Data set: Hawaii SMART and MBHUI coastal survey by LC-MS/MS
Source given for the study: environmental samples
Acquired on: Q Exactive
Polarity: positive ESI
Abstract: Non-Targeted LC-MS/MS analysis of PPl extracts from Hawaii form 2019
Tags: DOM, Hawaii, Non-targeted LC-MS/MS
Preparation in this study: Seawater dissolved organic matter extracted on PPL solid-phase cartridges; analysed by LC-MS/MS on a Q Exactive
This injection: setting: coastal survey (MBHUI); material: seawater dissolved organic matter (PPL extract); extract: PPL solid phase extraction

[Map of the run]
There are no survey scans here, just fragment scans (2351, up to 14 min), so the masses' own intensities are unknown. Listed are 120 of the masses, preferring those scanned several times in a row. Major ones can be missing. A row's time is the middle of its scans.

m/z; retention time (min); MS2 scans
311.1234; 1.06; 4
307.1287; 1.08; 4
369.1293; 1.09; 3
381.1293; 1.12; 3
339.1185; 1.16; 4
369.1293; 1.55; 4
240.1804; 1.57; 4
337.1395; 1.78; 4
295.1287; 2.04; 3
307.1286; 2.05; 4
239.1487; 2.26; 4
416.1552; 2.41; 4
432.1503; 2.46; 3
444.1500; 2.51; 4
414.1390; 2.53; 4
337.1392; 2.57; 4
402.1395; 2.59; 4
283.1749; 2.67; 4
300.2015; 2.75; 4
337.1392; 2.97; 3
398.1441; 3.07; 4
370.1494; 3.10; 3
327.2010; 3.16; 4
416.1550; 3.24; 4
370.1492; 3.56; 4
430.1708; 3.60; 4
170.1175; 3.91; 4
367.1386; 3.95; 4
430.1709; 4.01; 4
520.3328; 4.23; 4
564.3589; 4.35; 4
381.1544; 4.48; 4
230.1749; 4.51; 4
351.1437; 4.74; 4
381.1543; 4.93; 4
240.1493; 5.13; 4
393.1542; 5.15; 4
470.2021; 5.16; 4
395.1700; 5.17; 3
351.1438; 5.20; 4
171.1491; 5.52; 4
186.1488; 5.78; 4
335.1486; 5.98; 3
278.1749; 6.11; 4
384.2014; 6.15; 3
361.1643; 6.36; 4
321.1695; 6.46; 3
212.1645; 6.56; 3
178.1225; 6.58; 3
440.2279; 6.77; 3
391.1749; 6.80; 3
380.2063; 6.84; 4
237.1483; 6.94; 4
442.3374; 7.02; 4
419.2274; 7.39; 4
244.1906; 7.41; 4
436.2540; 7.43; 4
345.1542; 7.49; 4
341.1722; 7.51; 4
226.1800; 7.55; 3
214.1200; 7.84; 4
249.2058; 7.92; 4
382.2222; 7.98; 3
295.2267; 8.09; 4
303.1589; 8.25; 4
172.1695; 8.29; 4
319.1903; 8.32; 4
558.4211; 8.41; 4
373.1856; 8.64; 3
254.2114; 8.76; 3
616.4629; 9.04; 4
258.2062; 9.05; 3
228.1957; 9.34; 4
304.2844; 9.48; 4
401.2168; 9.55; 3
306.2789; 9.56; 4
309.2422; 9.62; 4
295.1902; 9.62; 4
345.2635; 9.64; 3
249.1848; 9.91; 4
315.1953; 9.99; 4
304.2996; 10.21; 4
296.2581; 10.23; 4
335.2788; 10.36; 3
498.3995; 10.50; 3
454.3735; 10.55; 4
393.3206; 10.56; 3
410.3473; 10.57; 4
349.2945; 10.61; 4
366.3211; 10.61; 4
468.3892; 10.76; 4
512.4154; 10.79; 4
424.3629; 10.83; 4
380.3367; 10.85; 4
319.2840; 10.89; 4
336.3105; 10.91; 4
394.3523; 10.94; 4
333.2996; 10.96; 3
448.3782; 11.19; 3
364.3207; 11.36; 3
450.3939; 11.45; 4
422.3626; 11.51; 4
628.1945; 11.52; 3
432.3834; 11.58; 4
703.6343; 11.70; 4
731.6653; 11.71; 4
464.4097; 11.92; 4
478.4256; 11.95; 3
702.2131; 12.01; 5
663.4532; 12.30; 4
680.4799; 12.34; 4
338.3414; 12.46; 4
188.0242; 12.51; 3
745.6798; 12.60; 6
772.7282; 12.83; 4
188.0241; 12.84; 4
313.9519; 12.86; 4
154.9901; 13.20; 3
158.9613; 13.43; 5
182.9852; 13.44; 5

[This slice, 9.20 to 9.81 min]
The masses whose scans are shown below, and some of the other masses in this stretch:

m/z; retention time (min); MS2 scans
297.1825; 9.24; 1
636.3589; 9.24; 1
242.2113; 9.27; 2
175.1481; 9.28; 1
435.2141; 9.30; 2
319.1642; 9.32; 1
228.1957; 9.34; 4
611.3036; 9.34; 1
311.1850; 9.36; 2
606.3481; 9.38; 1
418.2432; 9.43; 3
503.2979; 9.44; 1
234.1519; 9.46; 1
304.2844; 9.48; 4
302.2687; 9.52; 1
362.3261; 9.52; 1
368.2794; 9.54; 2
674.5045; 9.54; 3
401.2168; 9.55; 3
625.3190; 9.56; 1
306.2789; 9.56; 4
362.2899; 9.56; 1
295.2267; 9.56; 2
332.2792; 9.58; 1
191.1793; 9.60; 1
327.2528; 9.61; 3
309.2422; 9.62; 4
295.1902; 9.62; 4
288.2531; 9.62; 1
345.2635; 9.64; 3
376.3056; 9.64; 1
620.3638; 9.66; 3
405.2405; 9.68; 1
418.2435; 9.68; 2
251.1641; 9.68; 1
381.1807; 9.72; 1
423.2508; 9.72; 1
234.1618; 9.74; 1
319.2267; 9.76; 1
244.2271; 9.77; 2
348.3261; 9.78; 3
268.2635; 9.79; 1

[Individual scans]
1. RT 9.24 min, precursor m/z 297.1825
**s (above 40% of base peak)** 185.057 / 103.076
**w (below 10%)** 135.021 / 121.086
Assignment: Best ion formula, uncertain: C18H26NaO2+. Another ion of the same compound would help confirm this. Confidence 0.67.
Peak formulas, by exact mass:
- 103.076 C5H11O2+
- 185.057 C10H10NaO2+

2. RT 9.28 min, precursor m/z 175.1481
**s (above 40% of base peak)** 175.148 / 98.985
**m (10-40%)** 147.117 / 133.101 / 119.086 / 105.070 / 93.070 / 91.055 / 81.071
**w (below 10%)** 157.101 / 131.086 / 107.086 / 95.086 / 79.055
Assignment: Composition C13H19+; not identified further. Possibly formed in the source. Confidence 0.98.
Peak formulas, by exact mass:
- 79.055 C6H7+ loss of C7H12
- 81.071 C6H9+ loss of C7H10
- 91.055 C7H7+ loss of C6H12
- 93.070 C7H9+ loss of C6H10
- 95.086 C7H11+ loss of C6H8
- 105.070 C8H9+ loss of C5H10
- 107.086 C8H11+ loss of C5H8
- 119.086 C9H11+ loss of C4H8
- 133.101 C10H13+ loss of C3H6
- 147.117 C11H15+ loss of C2H4
- 175.148 C13H19+ (precursor)

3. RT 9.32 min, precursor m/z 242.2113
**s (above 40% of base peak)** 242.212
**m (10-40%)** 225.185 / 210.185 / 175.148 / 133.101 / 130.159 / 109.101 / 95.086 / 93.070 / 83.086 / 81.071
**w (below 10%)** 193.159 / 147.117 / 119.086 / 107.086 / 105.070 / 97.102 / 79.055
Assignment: [M+H]+ of C14H27NO2; a weak lead is methyl (Z)-13-aminotridec-8-enoate, COC(=O)CCCCCCC=CCCCCN or something close to it. Confidence 0.55.
Peak formulas, by exact mass:
- 79.055 C6H7+
- 81.071 C6H9+
- 83.086 C6H11+
- 93.070 C7H9+
- 95.086 C7H11+
- 97.102 C7H13+
- 105.070 C8H9+
- 107.086 C8H11+
- 109.101 C8H13+
- 119.086 C9H11+
- 130.159 C8H20N+
- 133.101 C10H13+
- 147.117 C11H15+
- 175.148 C13H19+
- 193.159 C13H21O+
- 210.185 C13H24NO+ loss of CH4O
- 225.185 C14H25O2+ loss of NH3
- 242.212 C14H28NO2+ (precursor)

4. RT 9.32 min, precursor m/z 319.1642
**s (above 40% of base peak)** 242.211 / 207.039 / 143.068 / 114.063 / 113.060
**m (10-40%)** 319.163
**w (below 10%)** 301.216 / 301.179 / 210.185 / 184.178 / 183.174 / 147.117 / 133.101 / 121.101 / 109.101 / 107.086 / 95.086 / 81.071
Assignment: By mass alone: 121.101 C9H13+, 113.060 C6H9O2+, 109.101 C8H13+, 107.086 C8H11+, 95.086 C7H11+, 81.071 C6H9+.

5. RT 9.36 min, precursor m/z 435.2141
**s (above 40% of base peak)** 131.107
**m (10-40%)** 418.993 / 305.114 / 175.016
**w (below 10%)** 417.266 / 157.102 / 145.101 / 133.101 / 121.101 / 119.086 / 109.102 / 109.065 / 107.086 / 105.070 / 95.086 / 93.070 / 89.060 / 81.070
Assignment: Candidate ion formulas, none certain: C25H32NaO5+, score 0.50. By mass alone: 157.102 C12H13+, 133.101 C10H13+, 131.107 C7H15O2+, 119.086 C9H11+, 109.102 C8H13+, 109.065 C7H9O+, 107.086 C8H11+, 105.070 C8H9+, 95.086 C7H11+, 93.070 C7H9+, 89.060 C4H9O2+, 81.070 C6H9+.

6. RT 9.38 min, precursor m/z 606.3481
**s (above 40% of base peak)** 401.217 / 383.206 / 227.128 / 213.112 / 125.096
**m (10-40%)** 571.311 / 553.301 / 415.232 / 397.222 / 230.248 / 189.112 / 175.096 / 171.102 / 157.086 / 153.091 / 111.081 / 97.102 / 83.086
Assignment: Best ion formula, uncertain: C29H52NO12+.
Peak formulas, by exact mass:
- 83.086 C6H11+
- 97.102 C7H13+
- 111.081 C7H11O+
- 125.096 C8H13O+
- 153.091 C9H13O2+
- 157.086 C8H13O3+
- 171.102 C9H15O3+
- 175.096 C8H15O4+
- 189.112 C9H17O4+
- 213.112 C11H17O4+
- 227.128 C12H19O4+
- 230.248 C14H32NO+
- 553.301 C29H45O10+ loss of 2 H2O + NH3

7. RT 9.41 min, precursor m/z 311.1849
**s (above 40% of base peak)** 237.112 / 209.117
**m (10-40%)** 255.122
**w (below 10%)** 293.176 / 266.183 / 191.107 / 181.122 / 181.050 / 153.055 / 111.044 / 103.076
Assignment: Likely formula C17H26O5 ([M+H]+, ion C17H27O5+). Confidence 0.83.
Peak formulas, by exact mass:
- 111.044 C6H7O2+
- 153.055 C8H9O3+
- 181.050 C9H9O4+
- 191.107 C12H15O2+
- 209.117 C12H17O3+
- 237.112 C13H17O4+ loss of C4H10O
- 293.176 C17H25O4+ loss of H2O

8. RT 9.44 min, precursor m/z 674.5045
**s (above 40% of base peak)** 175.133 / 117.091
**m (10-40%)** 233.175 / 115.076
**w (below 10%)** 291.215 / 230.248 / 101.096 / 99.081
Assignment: [M+NH4]+ of C33H68O12, probably PPG (11), CC(O)COC(C)COC(C)COC(C)COC(C)COC(C)COC(C)COC(C)COC(C)COC(C)COC(C)CO. Confidence 0.71. Likely class: Organooxygen compounds.
Structure candidates for C33H68O12 [M+NH4]+, most likely first:
- PPG (11), CC(O)COC(C)COC(C)COC(C)COC(C)COC(C)COC(C)COC(C)COC(C)COC(C)COC(C)CO: 0.71
- none of these: 0.29
Peak formulas, by exact mass:
- 99.081 C6H11O+
- 101.096 C6H13O+
- 115.076 C6H11O2+
- 117.091 C6H13O2+
- 175.133 C9H19O3+
- 233.175 C12H25O4+

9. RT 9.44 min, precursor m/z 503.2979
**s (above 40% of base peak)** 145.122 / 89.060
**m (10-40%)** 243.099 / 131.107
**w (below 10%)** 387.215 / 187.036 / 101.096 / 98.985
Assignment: Likely formula C22H47O10P ([M+H]+, ion C22H48O10P+). Confidence 0.86.
Structure candidates for C22H47O10P [M+H]+, most likely first:
- CCCCOCCOCCOP(=O)(OCCOCCOCCC)OCCOCCOCCC (in silico): 0.22
- none of these: 0.78
Peak formulas, by exact mass:
- 89.060 C4H9O2+
- 98.985 H4O4P+
- 131.107 C7H15O2+
- 145.122 C8H17O2+
- 243.099 C8H20O6P+

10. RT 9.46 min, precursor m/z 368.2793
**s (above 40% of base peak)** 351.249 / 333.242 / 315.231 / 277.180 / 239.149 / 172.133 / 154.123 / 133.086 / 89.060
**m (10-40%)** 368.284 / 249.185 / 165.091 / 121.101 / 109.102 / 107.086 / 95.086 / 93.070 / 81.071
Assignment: Composition C21H38NO4+; not identified further. Confidence 1.00.
Peak formulas, by exact mass:
- 81.071 C6H9+
- 93.070 C7H9+
- 95.086 C7H11+
- 107.086 C8H11+
- 109.102 C8H13+
- 121.101 C9H13+
- 154.123 C9H16NO+
- 165.091 C10H13O2+
- 172.133 C9H18NO2+
- 368.284 C21H38NO4+ (precursor)

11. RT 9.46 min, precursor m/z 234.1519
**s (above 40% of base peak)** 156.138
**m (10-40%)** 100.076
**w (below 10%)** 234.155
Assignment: Best ion formula, uncertain: C11H24NO2S+. Confidence 0.57.
Peak formulas, by exact mass:
- 100.076 C5H10NO+
- 156.138 C9H18NO+ loss of C2H6OS
- 234.155 C11H24NO2S+ (precursor)

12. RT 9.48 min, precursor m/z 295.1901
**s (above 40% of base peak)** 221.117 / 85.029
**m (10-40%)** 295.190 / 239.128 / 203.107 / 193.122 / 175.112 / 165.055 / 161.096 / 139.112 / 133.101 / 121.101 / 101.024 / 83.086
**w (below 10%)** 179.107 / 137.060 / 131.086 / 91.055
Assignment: Likely formula C17H26O4 ([M+H]+, ion C17H27O4+). Confidence 0.85.
Peak formulas, by exact mass:
- 83.086 C6H11+
- 85.029 C4H5O2+
- 91.055 C7H7+
- 101.024 C4H5O3+
- 121.101 C9H13+
- 131.086 C10H11+
- 133.101 C10H13+
- 137.060 C8H9O2+
- 139.112 C9H15O+
- 161.096 C11H13O+
- 165.055 C9H9O3+
- 175.112 C12H15O+
- 179.107 C11H15O2+
- 193.122 C12H17O2+
- 221.117 C13H17O3+ loss of C4H10O
- 239.128 C13H19O4+ loss of C4H8
- 295.190 C17H27O4+ (precursor)

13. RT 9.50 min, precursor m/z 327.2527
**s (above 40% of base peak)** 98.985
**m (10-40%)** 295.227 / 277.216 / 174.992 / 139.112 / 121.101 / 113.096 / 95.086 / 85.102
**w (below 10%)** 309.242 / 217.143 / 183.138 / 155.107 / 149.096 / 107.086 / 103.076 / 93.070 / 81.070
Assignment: Likely formula C19H34O4 ([M+H]+, ion C19H35O4+). Much of the strong signal is not assigned to this ion.

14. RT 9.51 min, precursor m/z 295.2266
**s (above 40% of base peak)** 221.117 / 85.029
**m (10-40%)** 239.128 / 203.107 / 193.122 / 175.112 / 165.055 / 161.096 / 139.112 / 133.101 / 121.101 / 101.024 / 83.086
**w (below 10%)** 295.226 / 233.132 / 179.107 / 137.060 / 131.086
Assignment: Composition C18H31O3+; not identified further. This scan alone may not settle the call. Confidence 0.98.
Peak formulas, by exact mass:
- 83.086 C6H11+
- 85.029 C4H5O2+
- 101.024 C4H5O3+
- 121.101 C9H13+
- 131.086 C10H11+
- 133.101 C10H13+
- 137.060 C8H9O2+
- 139.112 C9H15O+
- 161.096 C11H13O+
- 179.107 C11H15O2+
- 193.122 C12H17O2+
- 295.226 C18H31O3+ (precursor)

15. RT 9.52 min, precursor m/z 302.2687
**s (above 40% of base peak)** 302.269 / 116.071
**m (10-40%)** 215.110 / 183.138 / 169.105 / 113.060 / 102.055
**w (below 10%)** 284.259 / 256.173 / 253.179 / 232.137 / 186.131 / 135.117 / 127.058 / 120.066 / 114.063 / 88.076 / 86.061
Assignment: [M+H]+ of C17H35NO3; a weak lead is CCCCCCCCCCCCCNC(C(=O)O)C(C)O or something close to it. Confidence 0.57.
Peak formulas, by exact mass:
- 86.061 C4H8NO+
- 88.076 C4H10NO+
- 102.055 C4H8NO2+
- 113.060 C6H9O2+
- 116.071 C5H10NO2+
- 120.066 C4H10NO3+
- 135.117 C10H15+
- 284.259 C17H34NO2+ loss of H2O
- 302.269 C17H36NO3+ (precursor)

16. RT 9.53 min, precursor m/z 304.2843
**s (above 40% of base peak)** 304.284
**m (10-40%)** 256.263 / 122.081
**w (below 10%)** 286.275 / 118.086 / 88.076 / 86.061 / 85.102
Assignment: [M+H]+ of C17H37NO3; a weak lead is N,N-bis(2-hydroxyethyl)tridecan-1-amine oxide, CCCCCCCCCCCCC[N+]([O-])(CCO)CCO or something close to it. Confidence 0.67.
Peak formulas, by exact mass:
- 85.102 C6H13+
- 86.061 C4H8NO+
- 88.076 C4H10NO+
- 118.086 C5H12NO2+
- 122.081 C4H12NO3+
- 256.263 C16H34NO+ loss of CH4O2
- 286.275 C17H36NO2+ loss of H2O
- 304.284 C17H38NO3+ (precursor)

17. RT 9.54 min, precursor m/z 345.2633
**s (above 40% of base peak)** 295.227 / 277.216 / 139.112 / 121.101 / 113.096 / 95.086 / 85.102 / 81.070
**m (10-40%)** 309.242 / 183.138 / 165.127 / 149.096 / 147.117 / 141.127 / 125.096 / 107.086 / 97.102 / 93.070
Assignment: A weak lead: FA 18:1;O3 methyl ester, C19H36O5, [M+H]+. Confidence 0.54.
Peak formulas, by exact mass:
- 81.070 C6H9+
- 85.102 C6H13+
- 93.070 C7H9+
- 95.086 C7H11+
- 97.102 C7H13+
- 107.086 C8H11+
- 113.096 C7H13O+
- 121.101 C9H13+
- 125.096 C8H13O+
- 139.112 C9H15O+
- 141.127 C9H17O+
- 147.117 C11H15+
- 149.096 C10H13O+
- 165.127 C11H17O+
- 183.138 C11H19O2+
- 277.216 C18H29O2+

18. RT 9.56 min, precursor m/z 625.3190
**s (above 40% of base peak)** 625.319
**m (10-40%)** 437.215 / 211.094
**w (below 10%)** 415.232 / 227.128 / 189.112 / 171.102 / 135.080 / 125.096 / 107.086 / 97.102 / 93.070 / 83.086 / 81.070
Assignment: Best ion formula, uncertain: C30H50NaO12+. Confidence 0.61.
Peak formulas, by exact mass:
- 81.070 C6H9+
- 83.086 C6H11+
- 93.070 C7H9+
- 97.102 C7H13+
- 107.086 C8H11+
- 125.096 C8H13O+
- 171.102 C9H15O3+
- 189.112 C9H17O4+
- 211.094 C9H16NaO4+
- 227.128 C12H19O4+
- 625.319 C30H50NaO12+ (precursor)

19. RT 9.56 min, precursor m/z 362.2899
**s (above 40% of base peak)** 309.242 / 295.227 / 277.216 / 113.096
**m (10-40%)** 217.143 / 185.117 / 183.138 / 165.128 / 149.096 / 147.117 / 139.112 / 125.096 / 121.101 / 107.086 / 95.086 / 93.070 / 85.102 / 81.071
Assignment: Appears at about the same time as scan 17, and the two masses fit one molecule, C19H36O5, as [M+H]+ there and [M+NH4]+ here. A weak lead: FA 18:1;O3 methyl ester, C19H36O5, [M+NH4]+. Confidence 0.56.
Peak formulas, by exact mass:
- 81.071 C6H9+
- 85.102 C6H13+
- 93.070 C7H9+
- 95.086 C7H11+
- 107.086 C8H11+
- 113.096 C7H13O+
- 121.101 C9H13+
- 125.096 C8H13O+
- 139.112 C9H15O+
- 147.117 C11H15+
- 149.096 C10H13O+
- 165.128 C11H17O+
- 183.138 C11H19O2+
- 185.117 C10H17O3+
- 217.143 C11H21O4+
- 277.216 C18H29O2+

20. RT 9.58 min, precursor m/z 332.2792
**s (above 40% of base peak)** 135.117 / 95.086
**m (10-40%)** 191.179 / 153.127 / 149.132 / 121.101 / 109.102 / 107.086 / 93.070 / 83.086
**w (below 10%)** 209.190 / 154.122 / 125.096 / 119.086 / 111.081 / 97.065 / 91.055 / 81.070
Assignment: Likely formula C18H34O4 ([M+NH4]+, ion C18H38NO4+). Confidence 0.89.
Structure candidates for C18H34O4 [M+NH4]+, most likely first:
- CC(C)CC(C)(C#CC(C)(CC(C)C)OCCO)OCCO: 0.29
- none of these: 0.71
Peak formulas, by exact mass:
- 81.070 C6H9+
- 83.086 C6H11+
- 91.055 C7H7+
- 93.070 C7H9+
- 95.086 C7H11+
- 97.065 C6H9O+
- 107.086 C8H11+
- 109.102 C8H13+
- 119.086 C9H11+
- 121.101 C9H13+
- 125.096 C8H13O+
- 135.117 C10H15+
- 149.132 C11H17+
- 153.127 C10H17O+

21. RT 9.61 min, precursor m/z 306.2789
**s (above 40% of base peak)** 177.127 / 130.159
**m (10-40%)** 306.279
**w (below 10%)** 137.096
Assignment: Likely formula C20H35NO ([M+H]+, ion C20H36NO+). Confidence 0.78. Likely class: Benzene and substituted derivatives.
Structure candidates for C20H35NO [M+H]+, most likely first:
- 2-tert-butyl-6-[(dibutylamino)methyl]-4-methylphenol, CCCCN(CCCC)Cc1cc(C)cc(C(C)(C)C)c1O: 0.34
- 2-tert-butyl-4-[(dibutylamino)methyl]-6-methylphenol, CCCCN(CCCC)Cc1cc(C)c(O)c(C(C)(C)C)c1: 0.04
- none of these: 0.62
Peak formulas, by exact mass:
- 130.159 C8H20N+
- 137.096 C9H13O+
- 177.127 C12H17O+
- 306.279 C20H36NO+ (precursor)

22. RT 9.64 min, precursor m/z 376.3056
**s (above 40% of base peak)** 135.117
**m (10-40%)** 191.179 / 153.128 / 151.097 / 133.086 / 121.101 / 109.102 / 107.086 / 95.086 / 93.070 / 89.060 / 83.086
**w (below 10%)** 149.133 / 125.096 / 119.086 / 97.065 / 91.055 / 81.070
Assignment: Likely formula C20H38O5 ([M+NH4]+, ion C20H42NO5+). Confidence 0.89.
Peak formulas, by exact mass:
- 81.070 C6H9+
- 83.086 C6H11+
- 91.055 C7H7+
- 93.070 C7H9+
- 95.086 C7H11+
- 97.065 C6H9O+
- 107.086 C8H11+
- 109.102 C8H13+
- 119.086 C9H11+
- 121.101 C9H13+
- 125.096 C8H13O+
- 135.117 C10H15+
- 149.133 C11H17+
- 151.097 C6H15O4+
- 153.128 C10H17O+
- 191.179 C14H23+

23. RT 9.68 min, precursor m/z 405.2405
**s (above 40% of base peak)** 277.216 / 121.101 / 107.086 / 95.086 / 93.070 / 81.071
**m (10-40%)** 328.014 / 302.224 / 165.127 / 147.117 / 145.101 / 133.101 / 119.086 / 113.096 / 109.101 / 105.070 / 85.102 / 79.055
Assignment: By mass alone: 165.127 C11H17O+, 147.117 C11H15+, 145.101 C11H13+, 133.101 C10H13+, 121.101 C9H13+, 119.086 C9H11+, 113.096 C7H13O+, 109.101 C8H13+, 107.086 C8H11+, 105.070 C8H9+, 95.086 C7H11+, 93.070 C7H9+, 85.102 C6H13+, 81.071 C6H9+, 79.055 C6H7+.

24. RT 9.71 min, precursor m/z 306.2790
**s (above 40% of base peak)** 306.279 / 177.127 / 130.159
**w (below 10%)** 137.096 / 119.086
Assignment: Likely formula C20H35NO ([M+H]+, ion C20H36NO+). Confidence 0.78. Likely class: Benzene and substituted derivatives.
Structure candidates for C20H35NO [M+H]+, most likely first:
- 2-tert-butyl-6-[(dibutylamino)methyl]-4-methylphenol, CCCCN(CCCC)Cc1cc(C)cc(C(C)(C)C)c1O: 0.34
- 2-tert-butyl-4-[(dibutylamino)methyl]-6-methylphenol, CCCCN(CCCC)Cc1cc(C)c(O)c(C(C)(C)C)c1: 0.04
- none of these: 0.62
Peak formulas, by exact mass:
- 130.159 C8H20N+
- 137.096 C9H13O+
- 177.127 C12H17O+
- 306.279 C20H36NO+ (precursor)

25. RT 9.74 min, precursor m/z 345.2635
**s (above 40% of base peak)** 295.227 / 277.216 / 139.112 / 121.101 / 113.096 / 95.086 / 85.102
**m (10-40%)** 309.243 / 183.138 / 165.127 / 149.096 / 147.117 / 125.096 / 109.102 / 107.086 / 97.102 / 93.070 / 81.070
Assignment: A weak lead: FA 18:1;O3 methyl ester, C19H36O5, [M+H]+. Confidence 0.54.
Peak formulas, by exact mass:
- 81.070 C6H9+
- 85.102 C6H13+
- 93.070 C7H9+
- 95.086 C7H11+
- 97.102 C7H13+
- 107.086 C8H11+
- 109.102 C8H13+
- 113.096 C7H13O+
- 121.101 C9H13+
- 125.096 C8H13O+
- 139.112 C9H15O+
- 147.117 C11H15+
- 149.096 C10H13O+
- 165.127 C11H17O+
- 183.138 C11H19O2+
- 277.216 C18H29O2+
- 295.227 C18H31O3+
- 309.243 C19H33O3+ loss of 2 H2O

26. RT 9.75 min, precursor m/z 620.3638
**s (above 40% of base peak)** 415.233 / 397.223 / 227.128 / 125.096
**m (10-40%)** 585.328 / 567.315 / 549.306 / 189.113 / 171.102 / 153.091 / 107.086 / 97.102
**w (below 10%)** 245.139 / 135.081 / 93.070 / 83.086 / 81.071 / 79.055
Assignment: Best ion formula, uncertain: C30H54NO12+.
Peak formulas, by exact mass:
- 79.055 C6H7+
- 81.071 C6H9+
- 83.086 C6H11+
- 93.070 C7H9+
- 97.102 C7H13+
- 107.086 C8H11+
- 125.096 C8H13O+
- 135.081 C9H11O+
- 153.091 C9H13O2+
- 171.102 C9H15O3+
- 189.113 C9H17O4+
- 227.128 C12H19O4+
- 245.139 C12H21O5+
- 397.223 C21H33O7+
- 415.233 C21H35O8+
- 585.328 C30H49O11+ loss of H2O + NH3

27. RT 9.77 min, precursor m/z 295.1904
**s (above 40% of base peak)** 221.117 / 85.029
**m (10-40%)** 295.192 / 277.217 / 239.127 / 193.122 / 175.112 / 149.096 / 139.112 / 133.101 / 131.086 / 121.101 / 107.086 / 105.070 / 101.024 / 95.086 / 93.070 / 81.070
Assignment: Likely formula C17H26O4 ([M+H]+, ion C17H27O4+). Confidence 0.81.
Peak formulas, by exact mass:
- 81.070 C6H9+
- 85.029 C4H5O2+
- 93.070 C7H9+
- 95.086 C7H11+
- 101.024 C4H5O3+
- 105.070 C8H9+
- 107.086 C8H11+
- 121.101 C9H13+
- 131.086 C10H11+
- 133.101 C10H13+
- 139.112 C9H15O+
- 149.096 C10H13O+
- 175.112 C12H15O+
- 193.122 C12H17O2+
- 221.117 C13H17O3+ loss of C4H10O
- 295.192 C17H27O4+ (precursor)

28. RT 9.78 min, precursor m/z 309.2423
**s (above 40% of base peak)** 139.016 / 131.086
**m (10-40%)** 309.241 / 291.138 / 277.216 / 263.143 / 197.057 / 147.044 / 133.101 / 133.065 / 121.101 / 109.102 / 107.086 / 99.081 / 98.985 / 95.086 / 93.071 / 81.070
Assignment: This mass peaks at the same time as that of scan 17, and the two masses fit one molecule, C19H36O5, as [M+H]+ there and [M+H-2H2O]+ here. So this ion is probably C19H33O3+.
Peak formulas, by exact mass:
- 81.070 C6H9+
- 93.071 C7H9+
- 95.086 C7H11+
- 99.081 C6H11O+
- 107.086 C8H11+
- 109.102 C8H13+
- 121.101 C9H13+
- 131.086 C10H11+
- 133.065 C9H9O+
- 133.101 C10H13+
- 309.241 C19H33O3+ (precursor)

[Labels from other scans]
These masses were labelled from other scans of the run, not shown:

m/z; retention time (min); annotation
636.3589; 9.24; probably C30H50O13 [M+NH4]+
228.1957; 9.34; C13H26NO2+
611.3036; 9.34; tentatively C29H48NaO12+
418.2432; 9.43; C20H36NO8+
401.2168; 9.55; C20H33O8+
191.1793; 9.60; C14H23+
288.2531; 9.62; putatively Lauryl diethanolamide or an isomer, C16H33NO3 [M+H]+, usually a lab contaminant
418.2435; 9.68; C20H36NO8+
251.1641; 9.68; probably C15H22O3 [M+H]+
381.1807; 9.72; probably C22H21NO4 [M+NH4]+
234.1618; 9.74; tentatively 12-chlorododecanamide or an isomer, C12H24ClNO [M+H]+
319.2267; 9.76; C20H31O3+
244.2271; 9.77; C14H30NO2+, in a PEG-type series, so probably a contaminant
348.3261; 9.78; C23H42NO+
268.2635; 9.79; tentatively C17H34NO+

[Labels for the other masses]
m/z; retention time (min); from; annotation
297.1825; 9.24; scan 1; tentatively C18H26NaO2+
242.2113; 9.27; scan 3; tentatively methyl (Z)-13-aminotridec-8-enoate or an isomer, C14H27NO2 [M+H]+
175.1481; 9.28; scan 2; C13H19+
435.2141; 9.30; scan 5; unknown
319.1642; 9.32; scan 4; unknown
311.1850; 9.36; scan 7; probably C17H26O5 [M+H]+
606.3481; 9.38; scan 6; tentatively C29H52NO12+
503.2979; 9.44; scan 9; probably C22H47O10P [M+H]+
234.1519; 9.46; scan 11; tentatively C11H24NO2S+
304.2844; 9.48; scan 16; tentatively N,N-bis(2-hydroxyethyl)tridecan-1-amine oxide or an isomer, C17H37NO3 [M+H]+, usually a lab contaminant
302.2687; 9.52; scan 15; tentatively CCCCCCCCCCCCCNC(C(=O)O)C(C)O or an isomer, C17H35NO3 [M+H]+
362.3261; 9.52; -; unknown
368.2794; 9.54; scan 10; C21H38NO4+
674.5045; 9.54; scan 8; likely PPG (11), C33H68O12 [M+NH4]+, usually a lab contaminant
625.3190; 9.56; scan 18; tentatively C30H50NaO12+
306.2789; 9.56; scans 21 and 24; probably C20H35NO [M+H]+
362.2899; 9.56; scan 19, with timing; probably [M+NH4]+ of the molecule that gives 345.2635 (tentatively FA 18:1;O3 methyl ester)
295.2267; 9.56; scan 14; probably C18H31O3+
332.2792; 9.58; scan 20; probably C18H34O4 [M+NH4]+, in a PEG-type series, so probably a contaminant
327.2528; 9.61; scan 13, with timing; probably [M+H-H2O]+ of the molecule that gives 345.2635 (tentatively FA 18:1;O3 methyl ester)
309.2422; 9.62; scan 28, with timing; probably [M+H-2H2O]+ of the molecule that gives 345.2635 (tentatively FA 18:1;O3 methyl ester)
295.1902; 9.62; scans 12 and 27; probably C17H26O4 [M+H]+
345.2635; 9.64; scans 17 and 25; tentatively FA 18:1;O3 methyl ester, C19H36O5 [M+H]+
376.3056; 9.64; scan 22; probably C20H38O5 [M+NH4]+, in a PEG-type series, so probably a contaminant
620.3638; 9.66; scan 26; tentatively C30H54NO12+
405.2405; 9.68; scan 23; unknown
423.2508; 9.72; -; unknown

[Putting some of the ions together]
- At 9.64 min, 4 masses probably come from one molecule, tentatively FA 18:1;O3 methyl ester (C19H36O5): 345.2635 [M+H]+, 362.2899 [M+NH4]+, 327.2528 [M+H-H2O]+ and 309.2422 [M+H-2H2O]+.